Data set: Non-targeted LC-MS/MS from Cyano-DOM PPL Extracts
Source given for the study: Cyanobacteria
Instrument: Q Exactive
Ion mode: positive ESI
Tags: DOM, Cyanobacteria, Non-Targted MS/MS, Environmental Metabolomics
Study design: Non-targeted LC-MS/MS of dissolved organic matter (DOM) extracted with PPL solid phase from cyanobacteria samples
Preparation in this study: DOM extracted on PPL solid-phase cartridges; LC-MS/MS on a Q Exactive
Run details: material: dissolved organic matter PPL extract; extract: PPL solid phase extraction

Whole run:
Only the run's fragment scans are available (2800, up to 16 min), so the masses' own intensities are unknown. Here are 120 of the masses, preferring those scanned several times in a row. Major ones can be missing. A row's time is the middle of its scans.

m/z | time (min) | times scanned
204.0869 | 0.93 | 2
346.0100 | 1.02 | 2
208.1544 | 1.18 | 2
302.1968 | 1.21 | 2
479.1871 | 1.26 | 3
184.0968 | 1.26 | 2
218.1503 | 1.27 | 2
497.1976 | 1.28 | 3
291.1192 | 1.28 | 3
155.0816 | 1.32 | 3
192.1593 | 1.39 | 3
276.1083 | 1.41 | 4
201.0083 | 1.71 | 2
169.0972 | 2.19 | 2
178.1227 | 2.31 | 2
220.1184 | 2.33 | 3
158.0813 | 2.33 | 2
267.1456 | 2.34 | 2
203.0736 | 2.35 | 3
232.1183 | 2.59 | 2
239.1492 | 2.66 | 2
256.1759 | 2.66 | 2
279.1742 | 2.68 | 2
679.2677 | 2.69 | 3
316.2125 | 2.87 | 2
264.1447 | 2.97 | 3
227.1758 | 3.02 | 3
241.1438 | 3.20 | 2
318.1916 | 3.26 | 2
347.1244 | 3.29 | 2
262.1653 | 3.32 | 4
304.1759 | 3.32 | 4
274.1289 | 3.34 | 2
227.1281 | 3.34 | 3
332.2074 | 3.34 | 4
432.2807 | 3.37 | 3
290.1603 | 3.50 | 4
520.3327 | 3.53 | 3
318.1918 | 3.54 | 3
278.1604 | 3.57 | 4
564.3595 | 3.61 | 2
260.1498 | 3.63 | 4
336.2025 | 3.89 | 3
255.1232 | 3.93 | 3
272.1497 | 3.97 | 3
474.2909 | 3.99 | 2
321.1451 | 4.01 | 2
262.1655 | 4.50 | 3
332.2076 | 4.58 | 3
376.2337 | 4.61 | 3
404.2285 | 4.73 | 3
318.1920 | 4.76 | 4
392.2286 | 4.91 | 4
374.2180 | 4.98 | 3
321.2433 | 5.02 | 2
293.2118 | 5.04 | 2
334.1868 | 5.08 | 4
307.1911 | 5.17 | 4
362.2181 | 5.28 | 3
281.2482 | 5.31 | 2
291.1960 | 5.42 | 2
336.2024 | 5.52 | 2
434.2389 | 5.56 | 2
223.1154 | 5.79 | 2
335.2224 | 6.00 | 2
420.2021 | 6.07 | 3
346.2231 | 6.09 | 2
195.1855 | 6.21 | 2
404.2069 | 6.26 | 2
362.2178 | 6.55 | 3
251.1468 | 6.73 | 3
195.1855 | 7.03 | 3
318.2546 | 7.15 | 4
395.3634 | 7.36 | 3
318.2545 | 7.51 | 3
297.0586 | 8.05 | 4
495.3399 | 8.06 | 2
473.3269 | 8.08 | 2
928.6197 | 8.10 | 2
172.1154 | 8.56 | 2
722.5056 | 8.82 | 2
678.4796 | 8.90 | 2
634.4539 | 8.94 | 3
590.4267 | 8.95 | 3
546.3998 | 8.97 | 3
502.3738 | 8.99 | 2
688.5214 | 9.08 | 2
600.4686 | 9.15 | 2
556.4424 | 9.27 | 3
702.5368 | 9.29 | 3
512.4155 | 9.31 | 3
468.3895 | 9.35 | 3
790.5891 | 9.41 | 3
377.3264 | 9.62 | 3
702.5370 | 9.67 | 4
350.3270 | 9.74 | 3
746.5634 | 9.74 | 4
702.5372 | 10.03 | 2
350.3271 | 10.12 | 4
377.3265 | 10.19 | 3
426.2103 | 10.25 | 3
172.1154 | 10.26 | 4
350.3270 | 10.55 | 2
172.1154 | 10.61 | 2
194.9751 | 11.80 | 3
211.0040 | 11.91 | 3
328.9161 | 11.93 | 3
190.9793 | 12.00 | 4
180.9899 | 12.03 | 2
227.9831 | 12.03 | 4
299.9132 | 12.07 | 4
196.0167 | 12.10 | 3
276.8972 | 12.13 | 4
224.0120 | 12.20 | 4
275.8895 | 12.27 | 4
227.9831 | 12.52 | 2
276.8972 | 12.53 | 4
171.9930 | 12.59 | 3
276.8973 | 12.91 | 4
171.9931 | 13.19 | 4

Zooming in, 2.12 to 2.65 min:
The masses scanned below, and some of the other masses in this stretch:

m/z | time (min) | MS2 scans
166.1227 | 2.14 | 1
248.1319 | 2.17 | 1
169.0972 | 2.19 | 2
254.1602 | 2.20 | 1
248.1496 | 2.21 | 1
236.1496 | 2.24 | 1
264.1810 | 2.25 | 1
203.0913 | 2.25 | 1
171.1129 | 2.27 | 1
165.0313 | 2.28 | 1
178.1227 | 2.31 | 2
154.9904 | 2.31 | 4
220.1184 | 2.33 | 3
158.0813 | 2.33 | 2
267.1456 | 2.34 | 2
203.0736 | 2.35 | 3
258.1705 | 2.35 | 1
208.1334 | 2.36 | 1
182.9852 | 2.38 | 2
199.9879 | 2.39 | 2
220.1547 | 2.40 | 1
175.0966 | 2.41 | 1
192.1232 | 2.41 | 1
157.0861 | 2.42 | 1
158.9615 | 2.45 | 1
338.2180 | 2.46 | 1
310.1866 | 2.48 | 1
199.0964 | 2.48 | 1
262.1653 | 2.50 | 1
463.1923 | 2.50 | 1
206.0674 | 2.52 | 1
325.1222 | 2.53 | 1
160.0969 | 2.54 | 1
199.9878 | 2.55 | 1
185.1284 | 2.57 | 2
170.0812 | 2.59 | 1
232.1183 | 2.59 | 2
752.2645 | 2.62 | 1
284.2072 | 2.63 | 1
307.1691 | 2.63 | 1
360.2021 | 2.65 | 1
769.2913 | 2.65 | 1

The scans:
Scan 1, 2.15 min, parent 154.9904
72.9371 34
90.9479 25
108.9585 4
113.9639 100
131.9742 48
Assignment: Likely inorganic or metal-containing ion.

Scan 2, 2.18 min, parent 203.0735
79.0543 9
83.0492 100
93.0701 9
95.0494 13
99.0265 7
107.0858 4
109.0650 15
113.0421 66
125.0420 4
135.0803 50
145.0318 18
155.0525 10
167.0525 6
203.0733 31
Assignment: Tentative formulas, best first: C9H15O3S+ 0.87. Assuming C9H15O3S+: fragment formulas: 167.0525 C9H11OS+, 155.0525 C8H11OS+, 145.0318 C6H9O2S+, 135.0803 C9H11O+, 125.0420 C7H9S+, 113.0421 C6H9S+, 109.0650 C7H9O+, 107.0858 C8H11+, 99.0265 C5H7S+, 95.0494 C6H7O+, 93.0701 C7H9+, 83.0492 C5H7O+, 79.0543 C6H7+. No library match.

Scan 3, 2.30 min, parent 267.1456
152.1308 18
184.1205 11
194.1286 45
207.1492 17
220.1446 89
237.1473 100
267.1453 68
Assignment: Tentative composition C11H23O7+. This scan alone may not settle the call. Some main peaks are unassigned, so the spectrum may be mixed.

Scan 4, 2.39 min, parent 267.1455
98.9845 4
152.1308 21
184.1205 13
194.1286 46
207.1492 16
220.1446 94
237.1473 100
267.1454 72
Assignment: Tentative composition C11H23O7+. This scan alone may not settle the call. Some main peaks are unassigned, so the spectrum may be mixed.

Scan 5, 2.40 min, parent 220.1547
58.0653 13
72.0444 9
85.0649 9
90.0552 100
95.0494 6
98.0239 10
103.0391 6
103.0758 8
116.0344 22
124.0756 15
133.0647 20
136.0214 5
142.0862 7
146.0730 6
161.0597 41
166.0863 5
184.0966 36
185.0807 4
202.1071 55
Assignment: Tentative composition C10H22NO4+. This scan alone may not settle the call.

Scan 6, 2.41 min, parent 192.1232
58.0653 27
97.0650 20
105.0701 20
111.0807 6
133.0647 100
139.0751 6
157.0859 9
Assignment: The ion is C8H18NO4+.

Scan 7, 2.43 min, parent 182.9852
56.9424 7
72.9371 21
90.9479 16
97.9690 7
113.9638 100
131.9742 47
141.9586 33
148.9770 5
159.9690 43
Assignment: Likely inorganic or metal-containing ion.

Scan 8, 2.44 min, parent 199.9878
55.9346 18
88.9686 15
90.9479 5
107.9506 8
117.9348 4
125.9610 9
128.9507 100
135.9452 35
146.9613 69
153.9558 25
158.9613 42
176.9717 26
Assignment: Likely inorganic or metal-containing ion.

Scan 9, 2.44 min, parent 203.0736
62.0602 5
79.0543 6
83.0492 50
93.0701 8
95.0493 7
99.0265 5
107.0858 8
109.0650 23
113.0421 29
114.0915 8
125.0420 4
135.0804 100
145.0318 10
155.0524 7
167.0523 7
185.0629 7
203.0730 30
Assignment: Tentative formulas, best first: C9H15O3S+ 0.85. Assuming C9H15O3S+: assigned product ions: 185.0629 C9H13O2S+, 167.0523 C9H11OS+, 155.0524 C8H11OS+, 145.0318 C6H9O2S+, 135.0804 C9H11O+, 125.0420 C7H9S+, 113.0421 C6H9S+, 109.0650 C7H9O+, 107.0858 C8H11+, 99.0265 C5H7S+, 95.0493 C6H7O+, 93.0701 C7H9+, 83.0492 C5H7O+, 79.0543 C6H7+. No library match.

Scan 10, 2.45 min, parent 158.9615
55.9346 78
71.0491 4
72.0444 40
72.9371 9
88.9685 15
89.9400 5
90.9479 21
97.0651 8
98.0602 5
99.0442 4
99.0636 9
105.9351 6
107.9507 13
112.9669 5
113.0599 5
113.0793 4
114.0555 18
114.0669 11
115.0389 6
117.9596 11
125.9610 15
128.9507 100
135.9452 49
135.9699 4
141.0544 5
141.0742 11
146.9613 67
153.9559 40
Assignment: Likely salt cluster ion.

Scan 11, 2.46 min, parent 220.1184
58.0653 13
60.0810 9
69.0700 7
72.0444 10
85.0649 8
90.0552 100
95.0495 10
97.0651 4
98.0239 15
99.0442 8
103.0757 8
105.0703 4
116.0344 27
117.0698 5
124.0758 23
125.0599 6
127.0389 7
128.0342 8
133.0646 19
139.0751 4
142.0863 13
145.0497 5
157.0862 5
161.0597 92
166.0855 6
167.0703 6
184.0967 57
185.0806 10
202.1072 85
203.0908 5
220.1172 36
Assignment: Likely pantothenic acid, CC(C)(CO)C(O)C(=O)NCCC(=O)O (C9H17NO5, [M+H]+).
Possible structures for C9H17NO5 [M+H]+ (probability): pantothenic acid, CC(C)(CO)C(O)C(=O)NCCC(=O)O (0.77); CC(C)(CO)C(O)C(=O)OCCC(N)=O (0.05); none of these (0.18)
Fragment ions: m/z 220.1172 precursor; m/z 203.0908 C9H15O5+ (loss of NH3); m/z 202.1072 C9H16NO4+ (loss of H2O); m/z 185.0806 C9H13O4+ (loss of H2O + NH3); m/z 184.0967 C9H14NO3+ (loss of 2 H2O); m/z 167.0703 C9H11O3+ (loss of 2 H2O + NH3); m/z 166.0855 C9H12NO2+ (loss of 3 H2O); m/z 157.0862 C8H13O3+ (loss of CH5NO2); m/z 145.0497 C6H9O4+ (loss of C3H9NO); m/z 142.0863 C7H12NO2+ (loss of C2H6O3); m/z 139.0751 C8H11O2+; m/z 127.0389 C6H7O3+; m/z 125.0599 C7H9O2+; m/z 124.0758 C7H10NO+; m/z 116.0344 C4H6NO3+; m/z 105.0703 C8H9+; m/z 103.0757 C5H11O2+; m/z 99.0442 C5H7O2+; m/z 98.0239 C4H4NO2+; m/z 97.0651 C6H9O+; m/z 95.0495 C6H7O+; m/z 90.0552 C3H8NO2+; m/z 85.0649 C5H9O+; m/z 72.0444 C3H6NO+; m/z 69.0700 C5H9+; m/z 60.0810 C3H10N+; m/z 58.0653 C3H8N+

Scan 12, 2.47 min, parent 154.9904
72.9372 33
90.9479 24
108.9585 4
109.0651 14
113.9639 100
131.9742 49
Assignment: Likely inorganic or metal-containing ion.

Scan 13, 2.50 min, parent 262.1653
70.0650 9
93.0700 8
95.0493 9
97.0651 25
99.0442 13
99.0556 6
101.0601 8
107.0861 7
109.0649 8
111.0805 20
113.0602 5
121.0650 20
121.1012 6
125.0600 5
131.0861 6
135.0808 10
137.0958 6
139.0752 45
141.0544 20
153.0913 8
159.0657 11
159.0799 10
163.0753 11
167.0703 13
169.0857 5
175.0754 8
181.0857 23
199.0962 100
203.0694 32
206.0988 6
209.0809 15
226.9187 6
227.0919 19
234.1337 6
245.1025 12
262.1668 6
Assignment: C12H24NO5+; most likely C12H20O5 as [M+NH4]+. No structure assigned.
Fragment ions: m/z 262.1668 precursor; m/z 234.1337 C10H20NO5+ (loss of C2H4); m/z 199.0962 C10H15O4+; m/z 181.0857 C10H13O3+; m/z 169.0857 C9H13O3+; m/z 167.0703 C9H11O3+; m/z 163.0753 C10H11O2+; m/z 159.0799 C11H11O+; m/z 159.0657 C7H11O4+; m/z 153.0913 C9H13O2+; m/z 141.0544 C7H9O3+; m/z 139.0752 C8H11O2+; m/z 137.0958 C9H13O+; m/z 135.0808 C9H11O+; m/z 131.0861 C10H11+; m/z 125.0600 C7H9O2+; m/z 121.1012 C9H13+; m/z 121.0650 C8H9O+; m/z 113.0602 C6H9O2+; m/z 111.0805 C7H11O+; m/z 109.0649 C7H9O+; m/z 107.0861 C8H11+; m/z 101.0601 C5H9O2+; m/z 99.0442 C5H7O2+; m/z 97.0651 C6H9O+; m/z 95.0493 C6H7O+; m/z 93.0700 C7H9+

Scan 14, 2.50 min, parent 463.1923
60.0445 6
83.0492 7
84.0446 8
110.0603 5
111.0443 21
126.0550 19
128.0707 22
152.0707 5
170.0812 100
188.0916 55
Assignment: Tentative composition C19H31N2O11+.
Fragment ions: m/z 188.0916 C8H14NO4+; m/z 170.0812 C8H12NO3+; m/z 152.0707 C8H10NO2+; m/z 128.0707 C6H10NO2+; m/z 126.0550 C6H8NO2+; m/z 111.0443 C6H7O2+; m/z 110.0603 C6H8NO+; m/z 84.0446 C4H6NO+; m/z 83.0492 C5H7O+; m/z 60.0445 C2H6NO+

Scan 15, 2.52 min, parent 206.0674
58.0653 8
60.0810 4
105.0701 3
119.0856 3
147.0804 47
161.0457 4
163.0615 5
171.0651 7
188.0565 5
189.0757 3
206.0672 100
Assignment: Tentative composition C8H8N5O2+. The call may need more than this one scan.

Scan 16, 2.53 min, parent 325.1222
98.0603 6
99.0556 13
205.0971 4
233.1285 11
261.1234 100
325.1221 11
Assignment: C15H21N2O4S+; most likely C15H20N2O4S as [M+H]+. No structure assigned. Likely class: Carboxylic acids and derivatives.
Fragment ions: m/z 325.1221 precursor; m/z 261.1234 C14H17N2O3+ (loss of CH4OS); m/z 233.1285 C13H17N2O2+ (loss of C2H4O2S); m/z 205.0971 C11H13N2O2+; m/z 99.0556 C4H7N2O+; m/z 98.0603 C5H8NO+

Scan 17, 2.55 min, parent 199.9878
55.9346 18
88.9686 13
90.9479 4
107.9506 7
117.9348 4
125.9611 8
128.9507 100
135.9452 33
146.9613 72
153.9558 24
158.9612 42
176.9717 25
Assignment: Likely inorganic or metal-containing ion.

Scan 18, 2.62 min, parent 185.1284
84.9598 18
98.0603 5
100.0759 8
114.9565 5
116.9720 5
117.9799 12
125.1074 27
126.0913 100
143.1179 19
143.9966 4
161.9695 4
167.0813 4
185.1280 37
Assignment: C9H17N2O2+; most likely C9H16N2O2 as [M+H]+. No structure assigned.
Possible structures for C9H16N2O2 [M+H]+ (probability): N-[3-(2-oxopyrrolidin-1-yl)propyl]acetamide, CC(=O)NCCCN1CCCC1=O (0.41); none of these (0.59)
Fragment ions: m/z 185.1280 precursor; m/z 143.1179 C7H15N2O+ (loss of C2H2O); m/z 126.0913 C7H12NO+ (loss of C2H5NO); m/z 125.1074 C7H13N2+ (loss of C2H4O2); m/z 100.0759 C5H10NO+ (loss of C4H7NO); m/z 98.0603 C5H8NO+ (loss of C4H9NO)

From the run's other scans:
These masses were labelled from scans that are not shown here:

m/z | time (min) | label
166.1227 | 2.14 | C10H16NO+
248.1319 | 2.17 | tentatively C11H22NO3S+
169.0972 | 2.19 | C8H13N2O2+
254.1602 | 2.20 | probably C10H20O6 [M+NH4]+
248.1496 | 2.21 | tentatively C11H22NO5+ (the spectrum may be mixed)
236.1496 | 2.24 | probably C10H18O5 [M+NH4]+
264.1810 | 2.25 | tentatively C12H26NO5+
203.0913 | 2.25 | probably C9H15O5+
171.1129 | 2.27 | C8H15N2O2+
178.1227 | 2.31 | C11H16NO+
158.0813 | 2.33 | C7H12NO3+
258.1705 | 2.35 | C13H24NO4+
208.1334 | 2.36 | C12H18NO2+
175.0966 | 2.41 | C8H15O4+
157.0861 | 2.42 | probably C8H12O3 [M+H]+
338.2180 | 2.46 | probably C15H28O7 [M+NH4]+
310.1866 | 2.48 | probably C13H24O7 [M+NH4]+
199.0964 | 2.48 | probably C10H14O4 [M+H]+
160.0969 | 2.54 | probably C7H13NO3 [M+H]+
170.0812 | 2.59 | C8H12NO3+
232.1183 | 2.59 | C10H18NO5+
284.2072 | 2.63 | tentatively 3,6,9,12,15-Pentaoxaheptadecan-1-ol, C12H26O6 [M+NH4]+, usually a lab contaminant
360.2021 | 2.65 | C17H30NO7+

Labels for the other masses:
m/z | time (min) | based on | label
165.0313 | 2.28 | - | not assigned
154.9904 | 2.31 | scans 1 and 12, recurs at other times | probably an inorganic or metal-containing ion (perhaps background, or a peak's tail)
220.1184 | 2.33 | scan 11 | likely pantothenic acid, C9H17NO5 [M+H]+
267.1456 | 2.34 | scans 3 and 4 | tentatively C11H23O7+ (the spectrum may be mixed)
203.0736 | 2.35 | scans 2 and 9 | not assigned
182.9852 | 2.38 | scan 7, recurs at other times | probably an inorganic or metal-containing ion (perhaps background, or a peak's tail)
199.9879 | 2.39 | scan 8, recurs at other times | probably an inorganic or metal-containing ion (perhaps background, or a peak's tail)
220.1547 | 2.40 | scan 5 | tentatively C10H22NO4+
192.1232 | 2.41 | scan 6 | probably C8H18NO4+
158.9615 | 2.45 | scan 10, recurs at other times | probably a salt cluster ion (perhaps background, or a peak's tail)
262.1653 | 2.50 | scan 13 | probably C12H20O5 [M+NH4]+
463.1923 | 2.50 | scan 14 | tentatively C19H31N2O11+
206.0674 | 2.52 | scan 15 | tentatively C8H8N5O2+
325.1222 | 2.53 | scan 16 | probably C15H20N2O4S [M+H]+
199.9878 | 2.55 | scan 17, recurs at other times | probably an inorganic or metal-containing ion (perhaps background, or a peak's tail)
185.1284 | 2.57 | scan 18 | probably C9H16N2O2 [M+H]+
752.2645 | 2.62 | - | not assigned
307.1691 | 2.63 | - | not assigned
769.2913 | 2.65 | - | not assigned